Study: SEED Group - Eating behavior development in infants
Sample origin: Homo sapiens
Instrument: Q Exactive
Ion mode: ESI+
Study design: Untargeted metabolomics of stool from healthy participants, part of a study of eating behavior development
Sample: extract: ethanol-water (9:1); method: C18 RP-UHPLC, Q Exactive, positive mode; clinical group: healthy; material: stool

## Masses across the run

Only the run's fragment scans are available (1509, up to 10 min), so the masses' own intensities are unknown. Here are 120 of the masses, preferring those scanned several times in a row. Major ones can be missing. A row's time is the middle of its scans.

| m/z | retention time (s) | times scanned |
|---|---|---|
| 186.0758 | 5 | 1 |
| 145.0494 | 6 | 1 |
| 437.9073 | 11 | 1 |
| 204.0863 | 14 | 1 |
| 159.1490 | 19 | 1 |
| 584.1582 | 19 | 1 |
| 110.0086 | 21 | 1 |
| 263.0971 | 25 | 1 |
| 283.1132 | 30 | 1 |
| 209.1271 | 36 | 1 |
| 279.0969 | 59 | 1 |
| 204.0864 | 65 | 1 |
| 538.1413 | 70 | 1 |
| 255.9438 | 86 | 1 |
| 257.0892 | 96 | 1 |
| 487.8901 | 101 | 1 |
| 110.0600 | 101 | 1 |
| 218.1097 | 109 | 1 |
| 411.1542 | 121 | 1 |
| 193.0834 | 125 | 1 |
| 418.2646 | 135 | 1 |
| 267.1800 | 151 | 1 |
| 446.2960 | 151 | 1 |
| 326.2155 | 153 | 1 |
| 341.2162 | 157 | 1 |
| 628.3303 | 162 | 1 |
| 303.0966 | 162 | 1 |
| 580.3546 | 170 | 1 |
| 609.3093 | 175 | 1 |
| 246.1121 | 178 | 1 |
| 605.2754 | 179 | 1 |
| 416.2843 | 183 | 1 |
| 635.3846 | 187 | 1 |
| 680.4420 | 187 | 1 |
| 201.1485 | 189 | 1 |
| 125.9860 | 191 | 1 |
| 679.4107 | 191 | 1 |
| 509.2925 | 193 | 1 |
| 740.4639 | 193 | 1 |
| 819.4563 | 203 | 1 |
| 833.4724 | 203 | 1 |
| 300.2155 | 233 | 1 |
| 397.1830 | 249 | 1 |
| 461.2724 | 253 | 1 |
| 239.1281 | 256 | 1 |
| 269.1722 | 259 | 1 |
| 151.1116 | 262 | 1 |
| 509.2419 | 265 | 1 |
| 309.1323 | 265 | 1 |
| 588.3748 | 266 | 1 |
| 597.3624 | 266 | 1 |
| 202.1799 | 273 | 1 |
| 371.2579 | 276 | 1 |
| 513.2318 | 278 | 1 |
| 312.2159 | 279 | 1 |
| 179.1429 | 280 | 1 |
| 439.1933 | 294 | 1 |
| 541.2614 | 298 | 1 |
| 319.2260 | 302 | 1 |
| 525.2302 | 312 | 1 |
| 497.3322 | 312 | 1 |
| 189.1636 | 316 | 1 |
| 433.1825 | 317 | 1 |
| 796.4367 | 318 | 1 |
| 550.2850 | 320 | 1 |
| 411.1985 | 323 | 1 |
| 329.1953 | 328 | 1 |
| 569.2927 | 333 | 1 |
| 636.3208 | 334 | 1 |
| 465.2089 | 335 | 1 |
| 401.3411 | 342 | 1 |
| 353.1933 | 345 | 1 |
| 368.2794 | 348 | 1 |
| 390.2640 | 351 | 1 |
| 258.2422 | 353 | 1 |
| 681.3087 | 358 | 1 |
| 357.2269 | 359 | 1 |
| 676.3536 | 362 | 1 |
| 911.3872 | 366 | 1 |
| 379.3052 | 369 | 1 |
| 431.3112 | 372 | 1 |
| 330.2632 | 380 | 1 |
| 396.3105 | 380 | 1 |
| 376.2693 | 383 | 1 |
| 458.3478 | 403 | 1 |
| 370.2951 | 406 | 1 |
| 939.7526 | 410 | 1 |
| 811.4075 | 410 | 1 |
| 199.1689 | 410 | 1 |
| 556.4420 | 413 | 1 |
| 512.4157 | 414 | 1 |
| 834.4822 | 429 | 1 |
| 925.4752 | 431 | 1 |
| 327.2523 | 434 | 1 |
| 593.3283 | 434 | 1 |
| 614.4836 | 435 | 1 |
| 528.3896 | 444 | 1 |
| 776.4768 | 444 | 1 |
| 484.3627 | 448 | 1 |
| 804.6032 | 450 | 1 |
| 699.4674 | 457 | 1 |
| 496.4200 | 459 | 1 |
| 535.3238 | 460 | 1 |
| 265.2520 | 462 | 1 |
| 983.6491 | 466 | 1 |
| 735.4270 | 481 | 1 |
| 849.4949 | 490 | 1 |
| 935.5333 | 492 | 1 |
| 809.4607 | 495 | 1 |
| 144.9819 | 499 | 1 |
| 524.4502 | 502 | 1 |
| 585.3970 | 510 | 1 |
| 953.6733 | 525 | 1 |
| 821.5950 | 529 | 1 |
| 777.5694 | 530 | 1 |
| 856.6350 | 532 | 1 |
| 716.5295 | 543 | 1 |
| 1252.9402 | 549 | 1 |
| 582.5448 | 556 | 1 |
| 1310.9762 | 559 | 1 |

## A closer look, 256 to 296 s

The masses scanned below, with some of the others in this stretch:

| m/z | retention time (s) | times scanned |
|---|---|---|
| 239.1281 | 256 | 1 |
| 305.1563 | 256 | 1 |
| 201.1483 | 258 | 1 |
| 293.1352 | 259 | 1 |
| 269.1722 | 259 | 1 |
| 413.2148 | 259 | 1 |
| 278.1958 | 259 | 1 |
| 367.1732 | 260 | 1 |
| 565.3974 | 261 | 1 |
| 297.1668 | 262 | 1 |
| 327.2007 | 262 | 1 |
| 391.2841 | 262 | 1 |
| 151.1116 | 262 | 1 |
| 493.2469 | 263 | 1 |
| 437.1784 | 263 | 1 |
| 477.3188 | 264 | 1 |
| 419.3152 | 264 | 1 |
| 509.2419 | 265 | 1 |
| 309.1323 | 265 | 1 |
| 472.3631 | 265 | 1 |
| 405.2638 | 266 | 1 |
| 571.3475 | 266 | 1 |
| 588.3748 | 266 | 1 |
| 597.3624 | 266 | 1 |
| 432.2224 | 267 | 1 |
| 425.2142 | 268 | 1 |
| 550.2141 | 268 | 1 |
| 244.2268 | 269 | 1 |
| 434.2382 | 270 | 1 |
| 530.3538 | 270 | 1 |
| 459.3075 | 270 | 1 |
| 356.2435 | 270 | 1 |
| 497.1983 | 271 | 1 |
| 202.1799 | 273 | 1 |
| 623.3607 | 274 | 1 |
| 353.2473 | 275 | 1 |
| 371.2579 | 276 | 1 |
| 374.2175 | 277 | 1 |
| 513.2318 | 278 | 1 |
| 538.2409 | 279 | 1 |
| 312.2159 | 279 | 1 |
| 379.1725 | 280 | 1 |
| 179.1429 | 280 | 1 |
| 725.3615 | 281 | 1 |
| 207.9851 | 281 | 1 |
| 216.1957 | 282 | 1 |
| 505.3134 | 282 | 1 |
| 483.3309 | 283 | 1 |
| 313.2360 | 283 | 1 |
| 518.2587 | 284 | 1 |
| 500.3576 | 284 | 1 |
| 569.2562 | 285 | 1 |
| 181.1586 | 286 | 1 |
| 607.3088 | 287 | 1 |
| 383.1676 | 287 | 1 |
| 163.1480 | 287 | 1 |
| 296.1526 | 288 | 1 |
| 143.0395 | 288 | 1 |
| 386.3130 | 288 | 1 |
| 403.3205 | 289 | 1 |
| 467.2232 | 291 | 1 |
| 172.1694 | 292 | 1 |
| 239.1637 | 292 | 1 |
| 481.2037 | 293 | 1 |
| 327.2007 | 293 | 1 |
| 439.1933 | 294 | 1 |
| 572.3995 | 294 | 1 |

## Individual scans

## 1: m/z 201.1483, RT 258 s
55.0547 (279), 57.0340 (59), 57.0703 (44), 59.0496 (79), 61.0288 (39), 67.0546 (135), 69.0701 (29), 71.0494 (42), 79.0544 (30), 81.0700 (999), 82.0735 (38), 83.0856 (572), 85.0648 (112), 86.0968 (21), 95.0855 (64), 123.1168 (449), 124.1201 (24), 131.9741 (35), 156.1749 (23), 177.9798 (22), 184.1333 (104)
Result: C11H21O3+; most likely C11H20O3 as [M+H]+. No structure assigned. (p = 0.88).
Fragment ions:
  55.0547 C4H7+
  57.0340 C3H5O+
  57.0703 C4H9+
  59.0496 C3H7O+
  67.0546 C5H7+
  71.0494 C4H7O+
  81.0700 C6H9+
  83.0856 C6H11+
  85.0648 C5H9O+
  95.0855 C7H11+
  123.1168 C9H15+ (C2H6O3 lost)

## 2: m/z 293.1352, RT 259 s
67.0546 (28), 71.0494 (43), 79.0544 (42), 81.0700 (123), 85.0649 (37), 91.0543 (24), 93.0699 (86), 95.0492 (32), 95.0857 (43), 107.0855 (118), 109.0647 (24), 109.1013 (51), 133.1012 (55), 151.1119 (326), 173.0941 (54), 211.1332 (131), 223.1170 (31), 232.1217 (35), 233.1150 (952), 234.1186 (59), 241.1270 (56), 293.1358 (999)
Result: Ion formula probably C14H22NaO5+. (p = 0.69).
Fragment ions:
  71.0494 C4H7O+
  79.0544 C6H7+
  81.0700 C6H9+
  93.0699 C7H9+
  95.0857 C7H11+
  107.0855 C8H11+
  109.1013 C8H13+
  151.1119 C10H15O+
  173.0941 C10H14NaO+
  211.1332 C12H19O3+ (C2H3NaO2 lost)
  233.1150 C12H18NaO3+ (C2H4O2 lost)
  293.1358 precursor

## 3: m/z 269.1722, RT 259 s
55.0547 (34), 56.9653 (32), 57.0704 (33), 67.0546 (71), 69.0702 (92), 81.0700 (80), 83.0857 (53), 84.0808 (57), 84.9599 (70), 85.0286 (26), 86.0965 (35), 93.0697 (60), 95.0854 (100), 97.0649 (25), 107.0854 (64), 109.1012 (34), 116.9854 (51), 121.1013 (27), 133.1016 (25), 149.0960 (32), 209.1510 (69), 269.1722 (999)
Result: Neutral losses: C2H4O2 to 209.1510. Fragments with one fitting formula: 86.0965 C5H12N+, 84.0808 C5H10N+, 83.0857 C6H11+, 69.0702 C5H9+, 67.0546 C5H7+, 57.0704 C4H9+, 55.0547 C4H7+. Commonly read as 86.0965 (leucine or isoleucine immonium), 84.0808 (lysine or pipecolate immonium), though other structures fit. Formula: undetermined. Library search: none.

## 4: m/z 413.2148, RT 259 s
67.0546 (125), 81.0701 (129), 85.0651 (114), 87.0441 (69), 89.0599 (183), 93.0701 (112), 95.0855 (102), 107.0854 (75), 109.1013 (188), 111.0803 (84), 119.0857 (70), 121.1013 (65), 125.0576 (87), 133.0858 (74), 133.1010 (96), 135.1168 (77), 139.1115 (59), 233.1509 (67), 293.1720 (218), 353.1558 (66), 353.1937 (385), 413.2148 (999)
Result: Neutral losses: C2H4O2 to 353.1937, C6H12O6 to 233.1509. Fragments with one fitting formula: 135.1168 C10H15+, 119.0857 C9H11+, 111.0803 C7H11O+, 109.1013 C8H13+, 107.0854 C8H11+, 95.0855 C7H11+, 93.0701 C7H9+, 89.0599 C4H9O2+, 87.0441 C4H7O2+, 85.0651 C5H9O+, 81.0701 C6H9+, 67.0546 C5H7+. Commonly read as 89.0599 (polyethylene glycol unit), though other structures fit. Formula candidates: C19H34NaO8+, score 0.19. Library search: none.

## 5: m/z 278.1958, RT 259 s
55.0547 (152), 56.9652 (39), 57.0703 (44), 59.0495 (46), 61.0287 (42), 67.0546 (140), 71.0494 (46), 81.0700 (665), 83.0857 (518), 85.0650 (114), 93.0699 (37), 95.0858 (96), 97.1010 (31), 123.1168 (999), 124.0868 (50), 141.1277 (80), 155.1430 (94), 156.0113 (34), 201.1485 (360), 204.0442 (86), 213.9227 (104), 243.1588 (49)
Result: C13H28NO5+; most likely C13H24O5 as [M+NH4]+. No structure assigned. (p = 1.00).
Fragment ions:
  55.0547 C4H7+
  57.0703 C4H9+
  59.0495 C3H7O+
  61.0287 C2H5O2+
  67.0546 C5H7+
  71.0494 C4H7O+
  81.0700 C6H9+
  83.0857 C6H11+
  85.0650 C5H9O+
  95.0858 C7H11+
  123.1168 C9H15+
  141.1277 C9H17O+
  155.1430 C10H19O+
  201.1485 C11H21O3+ (C2H7NO2 lost)
  243.1588 C13H23O4+ (H2O + NH3 lost)

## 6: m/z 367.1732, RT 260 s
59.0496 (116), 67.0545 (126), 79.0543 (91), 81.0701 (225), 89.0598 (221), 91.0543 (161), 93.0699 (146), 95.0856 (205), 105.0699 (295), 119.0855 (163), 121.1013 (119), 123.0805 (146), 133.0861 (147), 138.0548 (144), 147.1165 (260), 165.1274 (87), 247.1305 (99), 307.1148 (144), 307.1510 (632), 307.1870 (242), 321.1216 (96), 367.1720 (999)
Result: C17H28NaO7+; most likely C17H28O7 as [M+Na]+. No structure assigned. (p = 0.89).
Fragment ions:
  59.0496 C3H7O+
  67.0545 C5H7+
  79.0543 C6H7+
  81.0701 C6H9+
  89.0598 C4H9O2+
  91.0543 C7H7+
  93.0699 C7H9+
  95.0856 C7H11+
  105.0699 C8H9+
  119.0855 C9H11+
  123.0805 C8H11O+
  147.1165 C11H15+
  165.1274 C11H17O+
  247.1305 C13H20NaO3+
  307.1148 C14H20NaO6+ (C3H8O lost)
  307.1510 C15H24NaO5+ (C2H4O2 lost)
  367.1720 precursor

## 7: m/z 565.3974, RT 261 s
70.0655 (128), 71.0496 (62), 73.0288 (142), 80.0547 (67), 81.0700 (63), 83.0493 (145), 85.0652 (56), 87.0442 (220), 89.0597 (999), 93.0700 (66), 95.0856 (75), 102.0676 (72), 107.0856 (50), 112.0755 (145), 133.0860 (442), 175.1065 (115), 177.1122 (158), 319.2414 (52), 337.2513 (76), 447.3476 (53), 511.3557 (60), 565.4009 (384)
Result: [M+H]+ of C30H52N4O6; probably Arg-CA, CC(CCC(=O)NC(CCCNC(=N)N)C(=O)O)C1CCC2C3C(O)CC4CC(O)CCC4(C)C3CC(O)C12C or a near isomer. (p = 0.77). Class: Steroids and steroid derivatives. This scan alone may not settle the call.
Fragment ions:
  70.0655 C4H8N+
  71.0496 C4H7O+
  73.0288 C3H5O2+
  81.0700 C6H9+
  83.0493 C5H7O+
  85.0652 C5H9O+
  87.0442 C4H7O2+
  93.0700 C7H9+
  95.0856 C7H11+
  107.0856 C8H11+
  112.0755 C6H10NO+
  565.4009 precursor

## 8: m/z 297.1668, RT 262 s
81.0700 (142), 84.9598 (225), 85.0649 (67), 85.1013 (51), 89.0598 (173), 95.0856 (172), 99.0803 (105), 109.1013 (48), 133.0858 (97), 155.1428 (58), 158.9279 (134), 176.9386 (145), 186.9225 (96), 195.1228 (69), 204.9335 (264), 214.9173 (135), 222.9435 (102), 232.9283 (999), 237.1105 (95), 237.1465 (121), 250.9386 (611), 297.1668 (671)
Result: Reads as inorganic or metal-containing ion. (p = 0.80)

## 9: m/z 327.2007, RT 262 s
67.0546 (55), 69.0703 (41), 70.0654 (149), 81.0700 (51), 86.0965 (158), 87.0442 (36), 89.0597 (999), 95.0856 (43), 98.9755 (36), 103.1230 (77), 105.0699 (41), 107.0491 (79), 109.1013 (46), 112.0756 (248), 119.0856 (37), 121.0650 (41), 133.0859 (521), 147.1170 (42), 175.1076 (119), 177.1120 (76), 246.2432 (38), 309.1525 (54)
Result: Fragments with one fitting formula: 112.0756 C6H10NO+, 107.0491 C7H7O+, 103.1230 C5H15N2+, 89.0597 C4H9O2+, 86.0965 C5H12N+, 81.0700 C6H9+, 70.0654 C4H8N+, 67.0546 C5H7+. Commonly read as 89.0597 (polyethylene glycol unit), 86.0965 (leucine or isoleucine immonium), though other structures fit. Formula: undetermined. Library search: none.

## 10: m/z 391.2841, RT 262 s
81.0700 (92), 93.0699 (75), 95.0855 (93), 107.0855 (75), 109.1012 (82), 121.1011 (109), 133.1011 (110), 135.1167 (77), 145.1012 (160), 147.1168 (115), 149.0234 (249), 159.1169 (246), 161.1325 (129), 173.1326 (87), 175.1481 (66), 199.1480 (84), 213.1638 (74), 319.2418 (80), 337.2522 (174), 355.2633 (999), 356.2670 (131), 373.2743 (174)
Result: [M+H-H2O]+ of C24H40O5; probably cholic acid, CC(CCC(=O)O)C1CCC2C3C(O)CC4CC(O)CCC4(C)C3CC(O)C12C or a near isomer. (p = 0.82). Class: Steroids and steroid derivatives.
Candidates, with the chance of each:
  cholic acid, CC(CCC(=O)O)C1CCC2C3C(O)CC4CC(O)CCC4(C)C3CC(O)C12C as [M+H-H2O]+ 0.27
  3beta-Hydroxy-11-oxo-5beta-cholan-24-oic Acid, CC(CCC(=O)O)C1CCC2C3CCC4CC(O)CCC4(C)C3C(=O)CC12C as [M+H]+ 0.05
  3alpha,12beta-Dihydroxy-5beta-chol-9(11)-en-24-oic Acid, CC(CCC(=O)O)C1CCC2C3CCC4CC(O)CCC4(C)C3=CC(O)C12C as [M+H]+ 0.05
  none of these 0.63
Fragment ions:
  81.0700 C6H9+
  93.0699 C7H9+
  95.0855 C7H11+
  107.0855 C8H11+
  109.1012 C8H13+
  135.1167 C10H15+
  145.1012 C11H13+
  147.1168 C11H15+
  149.0234 C8H5O3+
  159.1169 C12H15+
  161.1325 C12H17+
  173.1326 C13H17+
  175.1481 C13H19+
  199.1480 C15H19+
  213.1638 C16H21+
  319.2418 C24H31+
  337.2522 C24H33O+ (3 H2O lost)
  355.2633 C24H35O2+ (2 H2O lost)
  373.2743 C24H37O3+ (H2O lost)

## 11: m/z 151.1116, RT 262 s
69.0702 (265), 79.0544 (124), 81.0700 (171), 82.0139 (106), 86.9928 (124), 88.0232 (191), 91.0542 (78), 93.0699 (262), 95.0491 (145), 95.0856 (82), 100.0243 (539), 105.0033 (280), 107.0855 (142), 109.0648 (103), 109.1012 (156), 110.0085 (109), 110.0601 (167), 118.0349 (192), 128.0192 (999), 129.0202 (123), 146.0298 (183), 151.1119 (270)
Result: Ion formula C10H15O+; adduct and structure open. Much of the strong signal is not assigned to this ion.

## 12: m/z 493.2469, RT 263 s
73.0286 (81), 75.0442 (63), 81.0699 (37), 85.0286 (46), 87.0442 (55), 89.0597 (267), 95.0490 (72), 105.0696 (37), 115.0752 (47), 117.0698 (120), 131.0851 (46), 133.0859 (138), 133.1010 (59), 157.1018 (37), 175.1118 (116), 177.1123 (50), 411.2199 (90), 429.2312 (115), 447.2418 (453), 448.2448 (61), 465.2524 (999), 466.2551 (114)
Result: Neutral losses: CO to 465.2524, CH2O2 to 447.2418, CH2O2 + H2O to 429.2312. Fragments with one fitting formula: 117.0698 C9H9+, 89.0597 C4H9O2+, 87.0442 C4H7O2+, 75.0442 C3H7O2+, 73.0286 C3H5O2+. Commonly read as 89.0597 (polyethylene glycol unit), though other structures fit. Formula candidates: C24H37N4O5S+, score 0.13. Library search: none.

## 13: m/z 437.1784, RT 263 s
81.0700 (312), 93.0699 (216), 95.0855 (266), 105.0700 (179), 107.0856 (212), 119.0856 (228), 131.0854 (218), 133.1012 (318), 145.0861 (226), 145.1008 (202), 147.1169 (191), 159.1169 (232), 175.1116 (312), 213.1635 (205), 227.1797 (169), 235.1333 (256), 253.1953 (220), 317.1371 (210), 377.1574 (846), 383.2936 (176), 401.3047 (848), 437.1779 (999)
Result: C20H30NaO9+; most likely C20H30O9 as [M+Na]+. No structure assigned. (p = 0.99). Class: Carboxylic acids and derivatives.
Fragment ions:
  81.0700 C6H9+
  93.0699 C7H9+
  95.0855 C7H11+
  105.0700 C8H9+
  107.0856 C8H11+
  119.0856 C9H11+
  131.0854 C10H11+
  145.0861 C7H13O3+
  145.1008 C11H13+
  147.1169 C11H15+
  159.1169 C12H15+
  175.1116 C12H15O+
  213.1635 C16H21+
  227.1797 C17H23+
  235.1333 C14H19O3+
  377.1574 C18H26NaO7+ (C2H4O2 lost)
  437.1779 precursor

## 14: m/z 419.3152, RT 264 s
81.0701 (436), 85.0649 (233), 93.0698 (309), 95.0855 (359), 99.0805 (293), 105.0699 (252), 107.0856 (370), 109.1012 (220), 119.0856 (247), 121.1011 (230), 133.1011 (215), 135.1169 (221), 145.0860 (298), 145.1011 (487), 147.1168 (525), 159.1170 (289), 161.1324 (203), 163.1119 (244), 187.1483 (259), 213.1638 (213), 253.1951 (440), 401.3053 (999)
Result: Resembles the [M+H-H2O]+ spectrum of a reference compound (CCOC(=O)CCC(C)C1CCC2C3CCC4CC(O)CCC4(C)C3CC(O)C12C, m/z 403.3207); the precursor differs by +O. That gives C26H43O4+. Treat the relationship as a lead only.
Fragment ions:
  81.0701 C6H9+
  85.0649 C5H9O+
  93.0698 C7H9+
  95.0855 C7H11+
  99.0805 C6H11O+
  105.0699 C8H9+
  107.0856 C8H11+
  109.1012 C8H13+
  119.0856 C9H11+
  135.1169 C10H15+
  145.1011 C11H13+
  147.1168 C11H15+
  159.1170 C12H15+
  161.1324 C12H17+
  163.1119 C11H15O+
  187.1483 C14H19+
  401.3053 C26H41O3+ (H2O lost)

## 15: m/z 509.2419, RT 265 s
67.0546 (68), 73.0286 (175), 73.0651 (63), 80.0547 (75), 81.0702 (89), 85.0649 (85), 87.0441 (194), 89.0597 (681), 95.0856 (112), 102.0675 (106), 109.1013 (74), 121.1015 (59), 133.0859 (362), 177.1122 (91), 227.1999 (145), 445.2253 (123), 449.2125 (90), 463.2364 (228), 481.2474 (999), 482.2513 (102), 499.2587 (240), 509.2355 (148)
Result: Neutral losses: CO to 481.2474, CH2O2 to 463.2364, CH2O2 + H2O to 445.2253. Fragments with one fitting formula: 109.1013 C8H13+, 95.0856 C7H11+, 89.0597 C4H9O2+, 87.0441 C4H7O2+, 85.0649 C5H9O+, 81.0702 C6H9+, 73.0651 C4H9O+, 73.0286 C3H5O2+, 67.0546 C5H7+. Commonly read as 89.0597 (polyethylene glycol unit), though other structures fit. Formula candidates: C23H41O10S+, score 0.14. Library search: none.

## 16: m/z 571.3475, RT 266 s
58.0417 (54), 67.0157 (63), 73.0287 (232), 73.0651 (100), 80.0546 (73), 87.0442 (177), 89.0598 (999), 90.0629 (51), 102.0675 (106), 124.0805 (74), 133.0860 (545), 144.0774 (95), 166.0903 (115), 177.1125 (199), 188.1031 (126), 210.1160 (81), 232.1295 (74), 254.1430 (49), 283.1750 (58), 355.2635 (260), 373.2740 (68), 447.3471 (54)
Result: Ion formula C30H51O10+; adduct and structure open. Another ion of the same compound would help confirm this. (p = 0.97).
Fragment ions:
  73.0287 C3H5O2+
  73.0651 C4H9O+
  87.0442 C4H7O2+
  89.0598 C4H9O2+
  177.1125 C8H17O4+
  283.1750 C12H27O7+
  373.2740 C24H37O3+
  447.3471 C28H47O4+

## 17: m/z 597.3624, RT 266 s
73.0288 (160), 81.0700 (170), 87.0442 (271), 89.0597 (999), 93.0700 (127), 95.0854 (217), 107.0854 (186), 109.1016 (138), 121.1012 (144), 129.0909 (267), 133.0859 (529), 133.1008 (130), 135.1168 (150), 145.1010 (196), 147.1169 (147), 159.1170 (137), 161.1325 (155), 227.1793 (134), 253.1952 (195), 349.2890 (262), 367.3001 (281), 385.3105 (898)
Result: Ion formula C32H53O10+; adduct and structure open. (p = 0.98). Class: Steroids and steroid derivatives.
Fragment ions:
  73.0288 C3H5O2+
  81.0700 C6H9+
  87.0442 C4H7O2+
  89.0597 C4H9O2+
  93.0700 C7H9+
  95.0854 C7H11+
  107.0854 C8H11+
  109.1016 C8H13+
  129.0909 C7H13O2+
  135.1168 C10H15+
  145.1010 C11H13+
  147.1169 C11H15+
  159.1170 C12H15+
  161.1325 C12H17+
  227.1793 C17H23+
  253.1952 C19H25+
  367.3001 C26H39O+
  385.3105 C26H41O2+

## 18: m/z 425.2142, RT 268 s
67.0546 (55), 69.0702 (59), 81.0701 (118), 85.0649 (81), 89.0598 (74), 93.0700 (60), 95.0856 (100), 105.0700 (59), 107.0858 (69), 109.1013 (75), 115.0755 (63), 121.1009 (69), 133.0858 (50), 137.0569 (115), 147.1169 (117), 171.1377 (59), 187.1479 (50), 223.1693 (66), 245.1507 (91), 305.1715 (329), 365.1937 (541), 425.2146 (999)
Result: C20H34NaO8+; most likely C20H34O8 as [M+Na]+. No structure assigned. (p = 0.96).
Fragment ions:
  67.0546 C5H7+
  69.0702 C5H9+
  81.0701 C6H9+
  85.0649 C5H9O+
  89.0598 C4H9O2+
  93.0700 C7H9+
  95.0856 C7H11+
  105.0700 C8H9+
  107.0858 C8H11+
  109.1013 C8H13+
  115.0755 C6H11O2+
  137.0569 C6H10NaO2+
  147.1169 C11H15+
  171.1377 C10H19O2+
  187.1479 C14H19+
  223.1693 C14H23O2+
  245.1507 C14H22NaO2+
  305.1715 C16H26NaO4+
  365.1937 C18H30NaO6+ (C2H4O2 lost)
  425.2146 precursor

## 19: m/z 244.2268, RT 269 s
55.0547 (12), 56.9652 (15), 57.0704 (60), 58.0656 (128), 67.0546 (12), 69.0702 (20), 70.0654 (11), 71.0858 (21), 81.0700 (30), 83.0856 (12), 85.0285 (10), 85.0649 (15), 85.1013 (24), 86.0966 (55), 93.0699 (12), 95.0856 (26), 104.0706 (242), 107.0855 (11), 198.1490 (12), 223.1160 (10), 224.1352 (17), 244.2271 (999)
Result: C14H30NO2+; most likely C14H29NO2 as [M+H]+. No structure assigned. (p = 0.77). Class: Carboxylic acids and derivatives.
Candidates for C14H29NO2 [M+H]+, with the chance of each:
  carboxymethyl-decyl-dimethylazanium, CCCCCCCCCC[N+](C)(C)CC(=O)[O-] 0.17
  CCCCCCCCC(C)NC(CC)C(=O)O (in silico) 0.03
  none of these 0.80
Fragment ions:
  55.0547 C4H7+
  57.0704 C4H9+
  58.0656 C3H8N+
  67.0546 C5H7+
  69.0702 C5H9+
  70.0654 C4H8N+
  71.0858 C5H11+
  81.0700 C6H9+
  83.0856 C6H11+
  85.0285 C4H5O2+
  85.0649 C5H9O+
  85.1013 C6H13+
  86.0966 C5H12N+
  93.0699 C7H9+
  95.0856 C7H11+
  104.0706 C4H10NO2+
  107.0855 C8H11+
  244.2271 precursor

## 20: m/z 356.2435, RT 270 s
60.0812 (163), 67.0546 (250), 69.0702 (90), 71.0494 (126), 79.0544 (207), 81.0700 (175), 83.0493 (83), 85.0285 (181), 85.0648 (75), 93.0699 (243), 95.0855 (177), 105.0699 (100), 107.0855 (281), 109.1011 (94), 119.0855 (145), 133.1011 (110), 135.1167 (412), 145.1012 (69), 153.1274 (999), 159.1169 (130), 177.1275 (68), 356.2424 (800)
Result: C19H34NO5+; most likely C19H33NO5 as [M+H]+. No structure assigned. (p = 0.90).
Fragment ions:
  60.0812 C3H10N+
  67.0546 C5H7+
  69.0702 C5H9+
  71.0494 C4H7O+
  79.0544 C6H7+
  81.0700 C6H9+
  83.0493 C5H7O+
  85.0285 C4H5O2+
  85.0648 C5H9O+
  93.0699 C7H9+
  95.0855 C7H11+
  105.0699 C8H9+
  107.0855 C8H11+
  109.1011 C8H13+
  119.0855 C9H11+
  135.1167 C10H15+
  145.1012 C11H13+
  153.1274 C10H17O+
  159.1169 C12H15+
  177.1275 C12H17O+
  356.2424 precursor

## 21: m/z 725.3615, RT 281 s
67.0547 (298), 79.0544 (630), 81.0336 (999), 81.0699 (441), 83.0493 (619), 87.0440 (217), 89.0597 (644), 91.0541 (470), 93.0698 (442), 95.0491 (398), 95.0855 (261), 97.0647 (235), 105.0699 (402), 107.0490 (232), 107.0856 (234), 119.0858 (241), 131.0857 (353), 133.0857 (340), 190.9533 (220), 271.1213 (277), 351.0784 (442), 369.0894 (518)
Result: Fragments with one fitting formula: 131.0857 C10H11+, 119.0858 C9H11+, 107.0856 C8H11+, 105.0699 C8H9+, 97.0647 C6H9O+, 95.0855 C7H11+, 95.0491 C6H7O+, 93.0698 C7H9+, 91.0541 C7H7+, 89.0597 C4H9O2+, 87.0440 C4H7O2+, 83.0493 C5H7O+, 81.0699 C6H9+, 81.0336 C5H5O+, 79.0544 C6H7+, 67.0547 C5H7+. Commonly read as 91.0541 (benzyl or tropylium), 89.0597 (polyethylene glycol unit), though other structures fit. Formula candidates: C33H57O17+, score 0.18. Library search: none.

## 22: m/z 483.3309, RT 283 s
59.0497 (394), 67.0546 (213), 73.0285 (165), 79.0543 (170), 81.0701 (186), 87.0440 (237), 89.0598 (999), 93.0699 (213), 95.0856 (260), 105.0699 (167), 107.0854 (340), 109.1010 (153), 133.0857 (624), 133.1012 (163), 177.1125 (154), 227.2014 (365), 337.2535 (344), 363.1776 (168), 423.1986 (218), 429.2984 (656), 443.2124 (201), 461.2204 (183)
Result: Neutral losses: 3 H2O to 429.2984. Fragments with one fitting formula: 109.1010 C8H13+, 107.0854 C8H11+, 105.0699 C8H9+, 95.0856 C7H11+, 93.0699 C7H9+, 89.0598 C4H9O2+, 87.0440 C4H7O2+, 81.0701 C6H9+, 79.0543 C6H7+, 73.0285 C3H5O2+, 67.0546 C5H7+, 59.0497 C3H7O+. Commonly read as 89.0598 (polyethylene glycol unit), though other structures fit. Formula: undetermined. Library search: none.

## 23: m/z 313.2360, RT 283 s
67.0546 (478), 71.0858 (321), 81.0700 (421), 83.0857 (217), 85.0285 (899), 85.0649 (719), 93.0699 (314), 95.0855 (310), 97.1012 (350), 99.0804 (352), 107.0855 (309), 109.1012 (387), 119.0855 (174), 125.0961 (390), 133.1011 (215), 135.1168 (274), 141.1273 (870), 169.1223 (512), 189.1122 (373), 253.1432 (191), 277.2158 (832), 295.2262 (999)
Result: Ion formula C18H33O4+; adduct and structure open. (p = 1.00).
Fragment ions:
  67.0546 C5H7+
  71.0858 C5H11+
  81.0700 C6H9+
  83.0857 C6H11+
  85.0285 C4H5O2+
  85.0649 C5H9O+
  93.0699 C7H9+
  95.0855 C7H11+
  97.1012 C7H13+
  99.0804 C6H11O+
  107.0855 C8H11+
  109.1012 C8H13+
  119.0855 C9H11+
  125.0961 C8H13O+
  135.1168 C10H15+
  141.1273 C9H17O+
  169.1223 C10H17O2+
  189.1122 C9H17O4+
  277.2158 C18H29O2+ (2 H2O lost)
  295.2262 C18H31O3+ (H2O lost)

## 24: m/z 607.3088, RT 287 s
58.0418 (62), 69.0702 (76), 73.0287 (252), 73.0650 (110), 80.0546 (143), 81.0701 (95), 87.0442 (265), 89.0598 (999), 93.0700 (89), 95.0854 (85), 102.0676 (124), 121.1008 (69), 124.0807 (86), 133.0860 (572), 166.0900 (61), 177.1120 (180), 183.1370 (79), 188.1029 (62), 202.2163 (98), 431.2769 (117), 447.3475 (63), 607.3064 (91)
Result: C30H48NaO11+; most likely C30H48O11 as [M+Na]+. No structure assigned. (p = 0.92). Class: Steroids and steroid derivatives. Another ion of the same compound would help confirm this.
Fragment ions:
  69.0702 C5H9+
  73.0287 C3H5O2+
  73.0650 C4H9O+
  81.0701 C6H9+
  87.0442 C4H7O2+
  89.0598 C4H9O2+
  93.0700 C7H9+
  95.0854 C7H11+
  177.1120 C8H17O4+
  183.1370 C11H19O2+
  431.2769 C24H40NaO5+
  607.3064 precursor

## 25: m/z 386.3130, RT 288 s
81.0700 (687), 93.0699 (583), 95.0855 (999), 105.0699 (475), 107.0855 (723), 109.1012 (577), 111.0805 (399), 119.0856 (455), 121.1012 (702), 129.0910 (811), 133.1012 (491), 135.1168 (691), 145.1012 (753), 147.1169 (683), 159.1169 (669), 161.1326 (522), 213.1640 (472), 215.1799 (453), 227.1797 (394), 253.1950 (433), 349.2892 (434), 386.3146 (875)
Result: Ion formula C26H41O2+; adduct and structure open. (p = 0.97) Class: Steroids and steroid derivatives. The selected precursor is its M+1 isotope peak.

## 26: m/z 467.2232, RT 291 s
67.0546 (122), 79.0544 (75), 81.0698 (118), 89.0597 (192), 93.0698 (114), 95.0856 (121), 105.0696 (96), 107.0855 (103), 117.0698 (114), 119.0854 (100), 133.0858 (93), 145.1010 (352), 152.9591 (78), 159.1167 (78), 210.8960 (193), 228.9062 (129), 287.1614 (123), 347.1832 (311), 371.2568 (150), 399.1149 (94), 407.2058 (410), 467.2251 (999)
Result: C22H36NaO9+; most likely C22H36O9 as [M+Na]+. No structure assigned. (p = 0.91).
Fragment ions:
  67.0546 C5H7+
  79.0544 C6H7+
  81.0698 C6H9+
  89.0597 C4H9O2+
  93.0698 C7H9+
  95.0856 C7H11+
  105.0696 C8H9+
  107.0855 C8H11+
  117.0698 C9H9+
  119.0854 C9H11+
  145.1010 C11H13+
  159.1167 C12H15+
  287.1614 C16H24NaO3+
  347.1832 C18H28NaO5+
  467.2251 precursor

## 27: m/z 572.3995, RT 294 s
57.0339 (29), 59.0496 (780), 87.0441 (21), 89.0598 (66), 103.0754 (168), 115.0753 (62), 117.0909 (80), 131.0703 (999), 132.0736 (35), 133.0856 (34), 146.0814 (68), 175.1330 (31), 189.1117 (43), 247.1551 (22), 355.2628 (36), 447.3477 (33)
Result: C27H58NO11+; most likely C27H54O11 as [M+NH4]+. No structure assigned. (p = 0.97).
Candidates for C27H54O11 [M+NH4]+, with the chance of each:
  CC(O)COC(C)COC(C)COC(C)COC(C)COC(C)COC(C)COC(C)COC(C)C(=O)O (in silico) 0.10
  CC(O)COC(C)COC(C)COC(C)C(=O)OC(C)COC(C)COC(C)COC(C)COC(C)CO 0.08
  CC(O)COC(C)COC(C)COC(C)COC(C)COC(C)COC(C)COC(C)COCCC(=O)O 0.07
  none of these 0.75
Fragment ions:
  59.0496 C3H7O+
  89.0598 C4H9O2+
  103.0754 C5H11O2+
  115.0753 C6H11O2+
  117.0909 C6H13O2+
  131.0703 C6H11O3+
  189.1117 C9H17O4+

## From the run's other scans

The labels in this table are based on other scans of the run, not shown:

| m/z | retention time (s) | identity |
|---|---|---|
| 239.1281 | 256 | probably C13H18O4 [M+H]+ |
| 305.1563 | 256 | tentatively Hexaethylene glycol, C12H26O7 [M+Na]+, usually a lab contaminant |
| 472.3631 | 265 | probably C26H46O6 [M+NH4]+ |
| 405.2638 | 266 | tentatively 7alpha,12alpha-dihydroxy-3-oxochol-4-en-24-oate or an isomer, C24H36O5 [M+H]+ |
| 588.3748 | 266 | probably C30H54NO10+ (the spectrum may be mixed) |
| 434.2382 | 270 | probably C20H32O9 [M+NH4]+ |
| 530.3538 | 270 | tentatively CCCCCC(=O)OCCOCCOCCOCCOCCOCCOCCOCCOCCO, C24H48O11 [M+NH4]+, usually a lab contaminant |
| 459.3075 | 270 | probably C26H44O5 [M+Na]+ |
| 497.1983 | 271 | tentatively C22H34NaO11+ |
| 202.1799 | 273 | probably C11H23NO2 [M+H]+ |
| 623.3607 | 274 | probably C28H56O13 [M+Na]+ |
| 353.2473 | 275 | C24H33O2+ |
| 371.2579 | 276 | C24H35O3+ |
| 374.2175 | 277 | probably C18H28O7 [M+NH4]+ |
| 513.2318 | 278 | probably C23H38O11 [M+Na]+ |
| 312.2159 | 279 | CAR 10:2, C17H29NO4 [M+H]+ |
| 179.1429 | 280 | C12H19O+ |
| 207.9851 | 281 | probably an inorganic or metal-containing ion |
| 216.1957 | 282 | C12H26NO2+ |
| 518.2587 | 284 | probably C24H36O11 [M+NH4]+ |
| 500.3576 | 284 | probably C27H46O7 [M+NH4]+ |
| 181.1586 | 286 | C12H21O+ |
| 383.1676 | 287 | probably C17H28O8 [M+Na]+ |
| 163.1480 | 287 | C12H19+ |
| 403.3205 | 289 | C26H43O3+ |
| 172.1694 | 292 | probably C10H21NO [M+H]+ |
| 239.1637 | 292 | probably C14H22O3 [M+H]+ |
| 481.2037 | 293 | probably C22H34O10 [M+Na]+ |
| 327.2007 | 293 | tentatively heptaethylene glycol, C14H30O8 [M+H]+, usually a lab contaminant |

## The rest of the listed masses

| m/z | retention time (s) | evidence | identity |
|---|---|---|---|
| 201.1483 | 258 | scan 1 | probably C11H20O3 [M+H]+ |
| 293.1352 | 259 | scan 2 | tentatively C14H22NaO5+ |
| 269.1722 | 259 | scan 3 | no label |
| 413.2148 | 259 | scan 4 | no label |
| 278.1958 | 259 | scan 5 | probably C13H24O5 [M+NH4]+ |
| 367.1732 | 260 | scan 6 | probably C17H28O7 [M+Na]+ |
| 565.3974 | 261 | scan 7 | likely Arg-CA or an isomer, C30H52N4O6 [M+H]+ |
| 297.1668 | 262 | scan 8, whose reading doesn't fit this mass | no label |
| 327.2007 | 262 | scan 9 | no label |
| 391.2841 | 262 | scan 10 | likely cholic acid or an isomer, C24H40O5 [M+H-H2O]+ |
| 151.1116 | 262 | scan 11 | probably C10H15O+ (the spectrum may be mixed) |
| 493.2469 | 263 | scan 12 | no label |
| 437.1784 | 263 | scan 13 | probably C20H30O9 [M+Na]+ |
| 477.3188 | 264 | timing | probably [M+Na]+ of the molecule that gives 472.3631 (C26H46O6) |
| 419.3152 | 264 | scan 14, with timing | probably [M+H-2H2O]+ of the molecule that gives 472.3631 (C26H46O6) |
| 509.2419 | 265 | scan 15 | no label |
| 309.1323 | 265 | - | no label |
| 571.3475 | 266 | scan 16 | probably C30H51O10+ |
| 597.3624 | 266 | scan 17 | C32H53O10+ |
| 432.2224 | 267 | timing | probably [M+NH4]+ of the molecule that gives 437.1784 (C20H30O9) |
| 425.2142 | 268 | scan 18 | probably C20H34O8 [M+Na]+ |
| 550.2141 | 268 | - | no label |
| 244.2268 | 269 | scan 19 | probably C14H29NO2 [M+H]+ |
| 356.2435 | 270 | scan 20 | probably C19H33NO5 [M+H]+ |
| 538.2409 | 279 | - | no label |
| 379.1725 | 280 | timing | probably [M+Na]+ of the molecule that gives 374.2175 (C18H28O7) |
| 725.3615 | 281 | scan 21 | no label |
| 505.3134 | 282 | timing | probably [M+Na]+ of the molecule that gives 500.3576 (C27H46O7) |
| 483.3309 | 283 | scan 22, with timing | probably [M+H]+ of the molecule that gives 500.3576 (C27H46O7) |
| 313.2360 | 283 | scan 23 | C18H33O4+ |
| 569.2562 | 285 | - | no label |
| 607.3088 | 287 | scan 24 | probably C30H48O11 [M+Na]+ |
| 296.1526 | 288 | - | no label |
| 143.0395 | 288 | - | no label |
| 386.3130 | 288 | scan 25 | perhaps an isotope peak of C26H41O2+ |
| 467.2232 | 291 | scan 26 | probably C22H36O9 [M+Na]+ |
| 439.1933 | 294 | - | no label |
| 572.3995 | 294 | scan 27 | probably C27H54O11 [M+NH4]+ |

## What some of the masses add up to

- At 263 s, 2 masses probably come from one molecule, C20H30O9: 437.1784 [M+Na]+ and 432.2224 [M+NH4]+.
- At 265 s, 3 masses probably come from one molecule, C26H46O6: 472.3631 [M+NH4]+, 477.3188 [M+Na]+ and 419.3152 [M+H-2H2O]+.
- At 277 s, 2 masses probably come from one molecule, C18H28O7: 374.2175 [M+NH4]+ and 379.1725 [M+Na]+.
- At 284 s, 3 masses probably come from one molecule, C27H46O7: 500.3576 [M+NH4]+, 483.3309 [M+H]+ and 505.3134 [M+Na]+.